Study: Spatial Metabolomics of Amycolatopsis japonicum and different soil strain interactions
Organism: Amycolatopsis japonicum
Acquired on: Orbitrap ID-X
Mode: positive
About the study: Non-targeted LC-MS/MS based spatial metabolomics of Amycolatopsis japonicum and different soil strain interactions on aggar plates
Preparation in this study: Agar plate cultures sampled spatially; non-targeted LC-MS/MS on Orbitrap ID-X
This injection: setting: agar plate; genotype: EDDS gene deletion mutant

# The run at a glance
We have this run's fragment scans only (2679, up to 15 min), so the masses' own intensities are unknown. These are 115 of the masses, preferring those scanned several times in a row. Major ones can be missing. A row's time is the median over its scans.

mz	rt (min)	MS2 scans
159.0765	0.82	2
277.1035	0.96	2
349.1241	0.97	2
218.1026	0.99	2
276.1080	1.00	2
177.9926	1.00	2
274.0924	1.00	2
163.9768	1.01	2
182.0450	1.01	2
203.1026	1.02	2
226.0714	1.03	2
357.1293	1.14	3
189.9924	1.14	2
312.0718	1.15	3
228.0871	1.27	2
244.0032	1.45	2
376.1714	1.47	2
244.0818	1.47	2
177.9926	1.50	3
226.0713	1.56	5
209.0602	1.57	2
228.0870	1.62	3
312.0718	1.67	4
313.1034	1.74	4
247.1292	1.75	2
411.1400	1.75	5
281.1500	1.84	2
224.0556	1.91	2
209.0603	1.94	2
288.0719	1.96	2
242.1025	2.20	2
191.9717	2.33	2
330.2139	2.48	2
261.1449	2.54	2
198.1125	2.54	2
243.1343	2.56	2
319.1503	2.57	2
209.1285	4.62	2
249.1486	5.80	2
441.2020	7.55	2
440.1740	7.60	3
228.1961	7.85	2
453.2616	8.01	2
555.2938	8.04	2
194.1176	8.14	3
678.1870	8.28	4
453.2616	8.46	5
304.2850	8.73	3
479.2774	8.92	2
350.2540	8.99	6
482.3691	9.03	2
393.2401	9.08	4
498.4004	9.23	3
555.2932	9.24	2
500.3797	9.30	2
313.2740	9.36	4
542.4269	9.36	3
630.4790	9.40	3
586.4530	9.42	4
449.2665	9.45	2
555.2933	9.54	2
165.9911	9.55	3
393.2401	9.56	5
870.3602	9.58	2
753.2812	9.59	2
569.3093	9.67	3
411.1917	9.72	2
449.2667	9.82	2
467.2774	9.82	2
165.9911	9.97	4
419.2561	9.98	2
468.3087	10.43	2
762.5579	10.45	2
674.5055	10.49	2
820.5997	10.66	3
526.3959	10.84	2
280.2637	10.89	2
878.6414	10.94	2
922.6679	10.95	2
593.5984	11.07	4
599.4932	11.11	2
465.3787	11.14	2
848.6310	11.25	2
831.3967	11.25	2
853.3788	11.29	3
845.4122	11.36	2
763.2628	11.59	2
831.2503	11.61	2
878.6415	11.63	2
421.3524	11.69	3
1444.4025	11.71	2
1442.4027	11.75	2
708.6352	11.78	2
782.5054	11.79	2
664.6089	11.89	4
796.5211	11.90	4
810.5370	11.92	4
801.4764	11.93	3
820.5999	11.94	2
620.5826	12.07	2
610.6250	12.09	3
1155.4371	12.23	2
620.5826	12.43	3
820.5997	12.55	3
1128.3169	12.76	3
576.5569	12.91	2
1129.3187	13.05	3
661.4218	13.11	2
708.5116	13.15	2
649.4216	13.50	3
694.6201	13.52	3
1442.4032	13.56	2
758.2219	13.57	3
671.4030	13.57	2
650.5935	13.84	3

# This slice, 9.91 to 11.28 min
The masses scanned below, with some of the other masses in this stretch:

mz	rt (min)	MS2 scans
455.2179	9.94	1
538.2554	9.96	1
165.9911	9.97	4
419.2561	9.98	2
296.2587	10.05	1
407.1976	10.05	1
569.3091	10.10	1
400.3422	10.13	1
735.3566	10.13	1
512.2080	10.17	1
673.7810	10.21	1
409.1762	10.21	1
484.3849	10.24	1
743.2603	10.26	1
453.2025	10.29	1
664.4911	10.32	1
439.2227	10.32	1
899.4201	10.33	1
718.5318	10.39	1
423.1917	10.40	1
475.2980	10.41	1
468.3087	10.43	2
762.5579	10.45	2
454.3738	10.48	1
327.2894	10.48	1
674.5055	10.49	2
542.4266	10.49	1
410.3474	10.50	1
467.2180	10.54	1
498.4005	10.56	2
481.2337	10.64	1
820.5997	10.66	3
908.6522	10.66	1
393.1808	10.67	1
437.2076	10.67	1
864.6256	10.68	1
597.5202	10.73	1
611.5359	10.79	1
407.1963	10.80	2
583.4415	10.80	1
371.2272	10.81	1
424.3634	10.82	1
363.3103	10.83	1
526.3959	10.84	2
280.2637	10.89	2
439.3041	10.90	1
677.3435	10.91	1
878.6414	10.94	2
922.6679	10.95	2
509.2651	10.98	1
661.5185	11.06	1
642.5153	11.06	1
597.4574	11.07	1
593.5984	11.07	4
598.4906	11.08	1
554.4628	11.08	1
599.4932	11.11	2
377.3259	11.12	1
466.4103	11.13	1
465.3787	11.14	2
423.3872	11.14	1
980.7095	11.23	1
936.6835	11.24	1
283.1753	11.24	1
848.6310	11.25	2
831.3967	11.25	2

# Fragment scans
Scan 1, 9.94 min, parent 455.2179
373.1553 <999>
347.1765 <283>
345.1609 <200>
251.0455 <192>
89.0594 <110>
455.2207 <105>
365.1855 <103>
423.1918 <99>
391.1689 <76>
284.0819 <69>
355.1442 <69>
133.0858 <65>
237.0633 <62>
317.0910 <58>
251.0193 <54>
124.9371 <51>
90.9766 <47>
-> Likely formula C25H30N2O6 ([M+H]+, ion C25H31N2O6+). Class: Diazanaphthalenes.
Peak assignments:
355.1442 = C23H19N2O2+
365.1855 = C22H25N2O3+ (C3H6O3 lost)
373.1553 = C23H21N2O3+
423.1918 = C24H27N2O5+ (CH4O lost)
455.2207 = C25H31N2O6+ (precursor)

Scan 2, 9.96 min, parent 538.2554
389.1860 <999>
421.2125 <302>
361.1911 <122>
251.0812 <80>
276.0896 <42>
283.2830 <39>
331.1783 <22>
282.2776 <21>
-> Formula candidates: C29H36N3O7+, score 0.42.

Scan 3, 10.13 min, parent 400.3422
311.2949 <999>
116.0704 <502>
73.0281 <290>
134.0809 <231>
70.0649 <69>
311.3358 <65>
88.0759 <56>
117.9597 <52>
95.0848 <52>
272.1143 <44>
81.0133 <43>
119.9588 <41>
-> The ion is C23H46NO4+.
Peak assignments:
70.0649 = C4H8N+
73.0281 = C3H5O2+
88.0759 = C4H10NO+
95.0848 = C7H11+
116.0704 = C5H10NO2+
134.0809 = C5H12NO3+
311.2949 = C20H39O2+ (C3H7NO2 lost)

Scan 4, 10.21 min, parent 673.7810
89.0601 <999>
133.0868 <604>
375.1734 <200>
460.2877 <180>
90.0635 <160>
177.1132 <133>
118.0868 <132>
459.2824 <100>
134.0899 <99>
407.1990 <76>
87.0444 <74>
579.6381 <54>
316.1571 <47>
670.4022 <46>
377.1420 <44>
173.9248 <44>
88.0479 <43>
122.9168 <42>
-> Fragments with one fitting formula: 89.0601 C4H9O2+, 87.0444 C4H7O2+. Possible markers: 89.0601 (polyethylene glycol unit).

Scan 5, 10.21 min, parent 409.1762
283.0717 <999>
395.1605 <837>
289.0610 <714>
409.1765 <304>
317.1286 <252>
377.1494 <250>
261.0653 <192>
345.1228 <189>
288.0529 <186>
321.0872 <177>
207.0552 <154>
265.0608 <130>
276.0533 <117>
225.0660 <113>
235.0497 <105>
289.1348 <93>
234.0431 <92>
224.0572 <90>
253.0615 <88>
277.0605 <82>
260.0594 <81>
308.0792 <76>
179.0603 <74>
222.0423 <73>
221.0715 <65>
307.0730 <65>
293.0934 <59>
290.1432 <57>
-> Formula candidates: C23H25N2O5+, score 0.55. If right, neutral C23H24N2O5, [M+H]+. Under C23H25N2O5+: fragment formulas: 395.1605 C22H23N2O5+, 377.1494 C22H21N2O4+, 345.1228 C21H17N2O3+, 321.0872 C18H13N2O4+, 317.1286 C20H17N2O2+, 283.0717 C15H11N2O4+, 277.0605 C16H9N2O3+, 265.0608 C15H9N2O3+, 261.0653 C16H9N2O2+, 225.0660 C13H9N2O2+, 221.0715 C14H9N2O+, 207.0552 C13H7N2O+, 179.0603 C12H7N2+. Mass differences fit CH4O to 377.1494.

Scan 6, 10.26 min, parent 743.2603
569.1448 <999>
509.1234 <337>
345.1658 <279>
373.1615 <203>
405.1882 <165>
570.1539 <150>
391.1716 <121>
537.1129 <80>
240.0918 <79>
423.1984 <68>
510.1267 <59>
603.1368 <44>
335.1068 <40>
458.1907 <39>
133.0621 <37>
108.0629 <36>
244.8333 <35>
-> Formula candidates: C35H43N4O12S+, score 0.08.

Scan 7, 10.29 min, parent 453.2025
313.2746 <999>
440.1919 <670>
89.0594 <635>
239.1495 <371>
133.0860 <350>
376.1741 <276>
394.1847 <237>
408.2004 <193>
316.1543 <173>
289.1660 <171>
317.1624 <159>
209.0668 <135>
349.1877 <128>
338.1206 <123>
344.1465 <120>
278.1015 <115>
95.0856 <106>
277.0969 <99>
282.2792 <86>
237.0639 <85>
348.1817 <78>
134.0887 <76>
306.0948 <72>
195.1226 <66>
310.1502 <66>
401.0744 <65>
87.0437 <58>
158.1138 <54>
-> Fragments with one fitting formula: 133.0860 C6H13O3+, 95.0856 C7H11+, 89.0594 C4H9O2+, 87.0437 C4H7O2+. Possible markers: 133.0860 (polyethylene glycol unit), 89.0594 (polyethylene glycol unit).

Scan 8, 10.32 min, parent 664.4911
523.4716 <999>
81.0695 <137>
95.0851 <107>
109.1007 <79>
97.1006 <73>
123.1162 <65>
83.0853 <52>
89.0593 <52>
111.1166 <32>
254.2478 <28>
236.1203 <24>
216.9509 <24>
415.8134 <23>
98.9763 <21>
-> phosphatidylethanolamine; PE 30:0; C35H70NO8P; [M+H]+.
Peak assignments:
81.0695 = C6H9+
83.0853 = C6H11+
95.0851 = C7H11+
97.1006 = C7H13+
109.1007 = C8H13+
123.1162 = C9H15+
523.4716 = C33H63O4+

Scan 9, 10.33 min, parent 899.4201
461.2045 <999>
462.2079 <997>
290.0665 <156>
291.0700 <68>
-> Tentatively CCC(C)CCCC(C(=O)OC)C(O)c1cccc2nc3c(C(=O)OC)cccc3nc12 or a related isomer (C25H30N2O5, [2M+Na]+). Class: Diazanaphthalenes. This ion alone may not settle the call.
Peak assignments:
290.0665 = C14H12NO6+
461.2045 = C25H30N2NaO5+

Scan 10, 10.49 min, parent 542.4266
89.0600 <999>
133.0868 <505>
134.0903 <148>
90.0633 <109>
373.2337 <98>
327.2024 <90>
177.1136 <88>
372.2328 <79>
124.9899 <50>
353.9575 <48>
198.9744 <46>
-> Likely formula C27H56O9 ([M+NH4]+, ion C27H60NO9+). A better scan would help confirm this.
Ranked candidates for C27H56O9 [M+NH4]+:
CCCCCCCCCCCOCCOCCOCCOCCOCCOCCOCCOCCO: 0.10
none of these: 0.90
Peak assignments:
89.0600 = C4H9O2+

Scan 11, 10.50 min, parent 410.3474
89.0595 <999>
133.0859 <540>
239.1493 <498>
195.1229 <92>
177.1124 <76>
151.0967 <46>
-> Likely formula C21H44O6 ([M+NH4]+, ion C21H48NO6+). Class: Organooxygen compounds.
Ranked candidates for C21H44O6 [M+NH4]+:
2-[2-[2-[2-(2-undecoxyethoxy)ethoxy]ethoxy]ethoxy]ethanol, CCCCCCCCCCCOCCOCCOCCOCCOCCO: 0.43
CCCCCCCCCC(C)OCCOCCOCCOCCOCCO: 0.19
CCCCCCCCC(CC)OCCOCCOCCOCCOCCO: 0.06
none of these: 0.32
Peak assignments:
151.0967 = C6H15O4+
195.1229 = C8H19O5+
239.1493 = C10H23O6+

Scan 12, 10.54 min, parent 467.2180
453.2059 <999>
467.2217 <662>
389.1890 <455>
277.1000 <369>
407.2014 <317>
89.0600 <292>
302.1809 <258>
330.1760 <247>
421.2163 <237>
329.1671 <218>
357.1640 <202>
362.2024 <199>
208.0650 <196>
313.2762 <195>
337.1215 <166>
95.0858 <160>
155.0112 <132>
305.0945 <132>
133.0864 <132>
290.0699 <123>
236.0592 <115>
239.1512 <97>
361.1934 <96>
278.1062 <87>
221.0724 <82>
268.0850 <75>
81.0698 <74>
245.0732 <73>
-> Fragments with one fitting formula: 95.0858 C7H11+, 89.0600 C4H9O2+, 81.0698 C6H9+. Possible markers: 89.0600 (polyethylene glycol unit).

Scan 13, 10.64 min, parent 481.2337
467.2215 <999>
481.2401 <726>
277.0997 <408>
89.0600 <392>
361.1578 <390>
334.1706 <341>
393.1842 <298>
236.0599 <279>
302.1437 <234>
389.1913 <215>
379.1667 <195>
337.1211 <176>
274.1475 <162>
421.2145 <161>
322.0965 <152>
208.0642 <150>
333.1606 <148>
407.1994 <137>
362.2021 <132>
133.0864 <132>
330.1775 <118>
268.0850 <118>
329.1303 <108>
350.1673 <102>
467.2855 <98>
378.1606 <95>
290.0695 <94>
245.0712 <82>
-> Fragments with one fitting formula: 89.0600 C4H9O2+. Possible markers: 89.0600 (polyethylene glycol unit).

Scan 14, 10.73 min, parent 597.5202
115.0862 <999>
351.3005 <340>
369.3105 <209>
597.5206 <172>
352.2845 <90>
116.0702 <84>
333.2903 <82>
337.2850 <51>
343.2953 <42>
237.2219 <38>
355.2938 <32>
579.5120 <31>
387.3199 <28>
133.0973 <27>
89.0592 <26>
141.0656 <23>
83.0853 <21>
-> Likely formula C35H68N2O5 ([M+H]+, ion C35H69N2O5+). Class: Carboxylic acids and derivatives.
Ranked candidates for C35H68N2O5 [M+H]+:
CCCCCCCCCCCCCC(=O)OC(CCCCCCCCCCCCC)CC(=O)NC(CCCN)C(=O)O (in silico): 0.16
none of these: 0.84
Peak assignments:
115.0862 = C5H11N2O+
116.0702 = C5H10NO2+
337.2850 = C20H37N2O2+
343.2953 = C19H39N2O3+
351.3005 = C21H39N2O2+
352.2845 = C21H38NO3+
369.3105 = C21H41N2O3+
597.5206 = C35H69N2O5+ (precursor)

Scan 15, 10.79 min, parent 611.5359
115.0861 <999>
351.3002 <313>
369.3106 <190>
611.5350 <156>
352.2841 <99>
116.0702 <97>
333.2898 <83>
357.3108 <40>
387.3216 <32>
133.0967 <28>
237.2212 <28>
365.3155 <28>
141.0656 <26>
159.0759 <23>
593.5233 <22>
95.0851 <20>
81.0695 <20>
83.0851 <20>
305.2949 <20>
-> Likely formula C36H70N2O5 ([M+H]+, ion C36H71N2O5+). Class: Carboxylic acids and derivatives.
Ranked candidates for C36H70N2O5 [M+H]+:
CCCCCCCCCCCCCC(CC(=O)NC(CCCN)C(=O)O)OC(=O)CCCCCCCCCCCC(C)C (in silico): 0.08
CCCCCCCCCCCCCCC(=O)OC(CCCCCCCCCCCCC)CC(=O)NC(CCCN)C(=O)O (in silico): 0.03
CC(C)CCCCCCCCCCCC(=O)OC(CCCCCCCCCCC(C)C)CC(=O)NC(CCCN)C(=O)O (in silico): 0.03
none of these: 0.86
Peak assignments:
115.0861 = C5H11N2O+
116.0702 = C5H10NO2+
333.2898 = C21H37N2O+
351.3002 = C21H39N2O2+
352.2841 = C21H38NO3+
357.3108 = C20H41N2O3+
369.3106 = C21H41N2O3+
611.5350 = C36H71N2O5+ (precursor)

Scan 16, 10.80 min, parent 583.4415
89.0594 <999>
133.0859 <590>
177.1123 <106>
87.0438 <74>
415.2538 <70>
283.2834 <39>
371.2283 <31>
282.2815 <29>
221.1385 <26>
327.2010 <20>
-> [M+H]+ of C30H62O10: Polidocanol, CCCCCCCCCCCCOCCOCCOCCOCCOCCOCCOCCOCCOCCO, or an isomer much like it.
Peak assignments:
87.0438 = C4H7O2+
89.0594 = C4H9O2+
133.0859 = C6H13O3+
177.1123 = C8H17O4+
415.2538 = C18H39O10+

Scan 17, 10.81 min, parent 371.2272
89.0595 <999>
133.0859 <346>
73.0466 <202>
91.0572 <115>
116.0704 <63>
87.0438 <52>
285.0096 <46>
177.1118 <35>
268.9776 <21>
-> The ion is C16H35O9+. Possibly formed in the source.
Peak assignments:
87.0438 = C4H7O2+
89.0595 = C4H9O2+
133.0859 = C6H13O3+

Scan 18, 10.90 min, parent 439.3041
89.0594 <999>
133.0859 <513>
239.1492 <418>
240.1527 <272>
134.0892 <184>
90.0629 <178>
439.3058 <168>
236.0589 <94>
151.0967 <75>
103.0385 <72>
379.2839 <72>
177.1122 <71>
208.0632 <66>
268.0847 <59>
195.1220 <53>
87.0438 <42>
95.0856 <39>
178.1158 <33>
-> Tentative composition C23H44NaO6+.
Peak assignments:
87.0438 = C4H7O2+
103.0385 = C4H7O3+
151.0967 = C6H15O4+
195.1220 = C8H19O5+
239.1492 = C10H23O6+
379.2839 = C23H39O4+
439.3058 = C23H44NaO6+ (precursor)

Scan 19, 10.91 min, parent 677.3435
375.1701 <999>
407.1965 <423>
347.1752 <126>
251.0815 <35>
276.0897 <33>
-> Formula candidates: C38H49N2O9+, score 0.24.

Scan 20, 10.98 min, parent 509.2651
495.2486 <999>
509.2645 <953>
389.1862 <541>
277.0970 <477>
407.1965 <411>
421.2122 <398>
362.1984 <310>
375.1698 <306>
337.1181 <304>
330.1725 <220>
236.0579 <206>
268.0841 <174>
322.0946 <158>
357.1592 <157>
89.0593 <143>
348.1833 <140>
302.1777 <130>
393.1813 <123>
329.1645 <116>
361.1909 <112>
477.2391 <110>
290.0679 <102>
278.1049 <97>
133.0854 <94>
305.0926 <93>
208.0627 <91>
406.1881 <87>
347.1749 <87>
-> Likely formula C29H36N2O6 ([M+H]+, ion C29H37N2O6+). Class: Diazanaphthalenes.
Peak assignments:
236.0579 = C14H8N2O2+•
268.0841 = C15H12N2O3+•
277.0970 = C17H13N2O2+
290.0679 = C17H10N2O3+•
302.1777 = C21H22N2+•
305.0926 = C18H13N2O3+
322.0946 = C18H14N2O4+•
329.1645 = C22H21N2O+
330.1725 = C22H22N2O+•
337.1181 = C19H17N2O4+
347.1749 = C22H23N2O2+
348.1833 = C22H24N2O2+•
361.1909 = C23H25N2O2+
362.1984 = C23H26N2O2+•
375.1698 = C23H23N2O3+
389.1862 = C24H25N2O3+
393.1813 = C23H25N2O4+
407.1965 = C24H27N2O4+
421.2122 = C25H29N2O4+ (C4H8O2 lost)
477.2391 = C28H33N2O5+ (CH4O lost)
495.2486 = C28H35N2O6+ (CH2 lost)
509.2645 = C29H37N2O6+ (precursor)

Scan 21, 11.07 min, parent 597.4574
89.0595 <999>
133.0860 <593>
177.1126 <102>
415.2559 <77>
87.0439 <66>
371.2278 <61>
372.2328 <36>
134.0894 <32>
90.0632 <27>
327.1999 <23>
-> Likely formula C31H64O10 ([M+H]+, ion C31H65O10+).
Ranked candidates for C31H64O10 [M+H]+:
CCCCCCCCCCCCCOCCOCCOCCOCCOCCOCCOCCOCCOCCO: 0.15
none of these: 0.85
Peak assignments:
87.0439 = C4H7O2+
89.0595 = C4H9O2+
133.0860 = C6H13O3+
177.1126 = C8H17O4+
371.2278 = C16H35O9+

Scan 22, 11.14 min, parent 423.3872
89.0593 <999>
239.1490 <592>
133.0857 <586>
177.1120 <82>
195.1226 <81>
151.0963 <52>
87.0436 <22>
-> Likely formula C23H48O5 ([M+NH4]+, ion C23H52NO5+). The selected precursor is its M+1 isotope peak.

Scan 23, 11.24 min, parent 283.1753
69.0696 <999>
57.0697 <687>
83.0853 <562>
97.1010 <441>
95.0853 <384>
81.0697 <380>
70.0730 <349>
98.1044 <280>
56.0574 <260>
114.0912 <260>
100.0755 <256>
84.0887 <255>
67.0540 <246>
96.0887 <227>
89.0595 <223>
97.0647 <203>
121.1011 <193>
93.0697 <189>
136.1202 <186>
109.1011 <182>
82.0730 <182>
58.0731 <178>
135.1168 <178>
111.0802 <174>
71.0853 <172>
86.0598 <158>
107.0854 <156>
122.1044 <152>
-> Tentative composition C12H27O7+. Possibly formed in the source.
Peak assignments:
57.0697 = C4H9+
67.0540 = C5H7+
69.0696 = C5H9+
71.0853 = C5H11+
81.0697 = C6H9+
83.0853 = C6H11+
89.0595 = C4H9O2+
93.0697 = C7H9+
95.0853 = C7H11+
97.0647 = C6H9O+
97.1010 = C7H13+
107.0854 = C8H11+
109.1011 = C8H13+
111.0802 = C7H11O+
121.1011 = C9H13+
135.1168 = C10H15+

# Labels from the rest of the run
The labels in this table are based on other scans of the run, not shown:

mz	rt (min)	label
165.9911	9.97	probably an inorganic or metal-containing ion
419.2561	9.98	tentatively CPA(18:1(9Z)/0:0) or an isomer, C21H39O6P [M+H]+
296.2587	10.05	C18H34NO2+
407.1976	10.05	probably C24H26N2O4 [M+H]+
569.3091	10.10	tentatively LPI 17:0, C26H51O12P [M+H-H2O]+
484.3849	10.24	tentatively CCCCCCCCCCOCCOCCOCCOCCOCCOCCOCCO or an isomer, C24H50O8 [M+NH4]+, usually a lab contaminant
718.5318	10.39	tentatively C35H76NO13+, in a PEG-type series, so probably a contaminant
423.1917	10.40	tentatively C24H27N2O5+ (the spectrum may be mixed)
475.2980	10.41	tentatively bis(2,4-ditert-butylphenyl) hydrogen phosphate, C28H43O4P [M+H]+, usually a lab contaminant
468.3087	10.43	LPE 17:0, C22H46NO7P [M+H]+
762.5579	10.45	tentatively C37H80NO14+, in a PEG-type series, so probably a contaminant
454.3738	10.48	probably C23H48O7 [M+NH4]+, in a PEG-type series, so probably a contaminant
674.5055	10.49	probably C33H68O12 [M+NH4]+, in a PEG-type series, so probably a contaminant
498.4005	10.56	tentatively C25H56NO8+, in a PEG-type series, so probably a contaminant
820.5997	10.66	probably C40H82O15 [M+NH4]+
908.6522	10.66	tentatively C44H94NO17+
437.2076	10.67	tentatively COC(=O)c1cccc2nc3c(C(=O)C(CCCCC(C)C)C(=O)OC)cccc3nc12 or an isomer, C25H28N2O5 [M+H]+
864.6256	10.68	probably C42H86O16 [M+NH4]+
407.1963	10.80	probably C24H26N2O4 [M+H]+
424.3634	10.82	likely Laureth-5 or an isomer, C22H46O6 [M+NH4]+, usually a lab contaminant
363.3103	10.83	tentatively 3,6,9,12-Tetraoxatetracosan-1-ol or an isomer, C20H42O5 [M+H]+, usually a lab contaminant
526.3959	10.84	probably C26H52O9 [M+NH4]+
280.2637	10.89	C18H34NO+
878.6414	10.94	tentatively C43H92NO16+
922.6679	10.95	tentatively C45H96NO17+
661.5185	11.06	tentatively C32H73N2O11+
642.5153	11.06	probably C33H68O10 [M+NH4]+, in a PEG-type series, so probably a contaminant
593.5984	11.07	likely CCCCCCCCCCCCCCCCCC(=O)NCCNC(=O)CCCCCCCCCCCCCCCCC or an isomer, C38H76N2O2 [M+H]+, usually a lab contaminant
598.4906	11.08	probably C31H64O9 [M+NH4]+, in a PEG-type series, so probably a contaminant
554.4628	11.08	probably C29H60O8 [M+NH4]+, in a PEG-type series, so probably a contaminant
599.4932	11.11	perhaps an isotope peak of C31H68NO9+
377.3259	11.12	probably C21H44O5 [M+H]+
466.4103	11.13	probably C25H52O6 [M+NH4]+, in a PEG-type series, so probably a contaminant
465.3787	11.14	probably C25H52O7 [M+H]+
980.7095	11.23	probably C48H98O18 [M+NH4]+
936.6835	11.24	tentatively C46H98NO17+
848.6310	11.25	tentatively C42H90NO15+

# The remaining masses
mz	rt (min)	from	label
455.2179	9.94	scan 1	probably C25H30N2O6 [M+H]+
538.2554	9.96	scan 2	no label
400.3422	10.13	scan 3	C23H46NO4+
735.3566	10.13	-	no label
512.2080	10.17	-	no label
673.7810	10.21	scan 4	no label
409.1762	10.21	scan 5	no label
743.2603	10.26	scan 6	no label
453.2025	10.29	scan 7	no label
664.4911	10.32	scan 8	PE 30:0, C35H70NO8P [M+H]+
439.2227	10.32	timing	probably [M+H]+ of the molecule that gives 899.4201 (C25H30N2O5)
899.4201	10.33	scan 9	tentatively CCC(C)CCCC(C(=O)OC)C(O)c1cccc2nc3c(C(=O)OC)cccc3nc12 or an isomer, C25H30N2O5 [2M+Na]+
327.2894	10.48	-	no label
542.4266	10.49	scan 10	probably C27H56O9 [M+NH4]+, in a PEG-type series, so probably a contaminant
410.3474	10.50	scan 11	probably C21H44O6 [M+NH4]+, in a PEG-type series, so probably a contaminant
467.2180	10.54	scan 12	no label
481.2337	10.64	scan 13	no label
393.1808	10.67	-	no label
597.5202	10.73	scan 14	probably C35H68N2O5 [M+H]+
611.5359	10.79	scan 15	probably C36H70N2O5 [M+H]+
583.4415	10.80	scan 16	Polidocanol or an isomer, C30H62O10 [M+H]+, usually a lab contaminant
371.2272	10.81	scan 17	C16H35O9+
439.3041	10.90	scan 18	tentatively C23H44NaO6+
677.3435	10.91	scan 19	no label
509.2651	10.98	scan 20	probably C29H36N2O6 [M+H]+
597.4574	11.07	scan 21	probably C31H64O10 [M+H]+
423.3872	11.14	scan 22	perhaps an isotope peak of C23H52NO5+
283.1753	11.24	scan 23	tentatively C12H27O7+
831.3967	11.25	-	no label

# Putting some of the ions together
- At 10.33 min, 2 masses probably come from one molecule, tentatively CCC(C)CCCC(C(=O)OC)C(O)c1cccc2nc3c(C(=O)OC)cccc3nc12 or an isomer (C25H30N2O5): 899.4201 [2M+Na]+ and 439.2227 [M+H]+.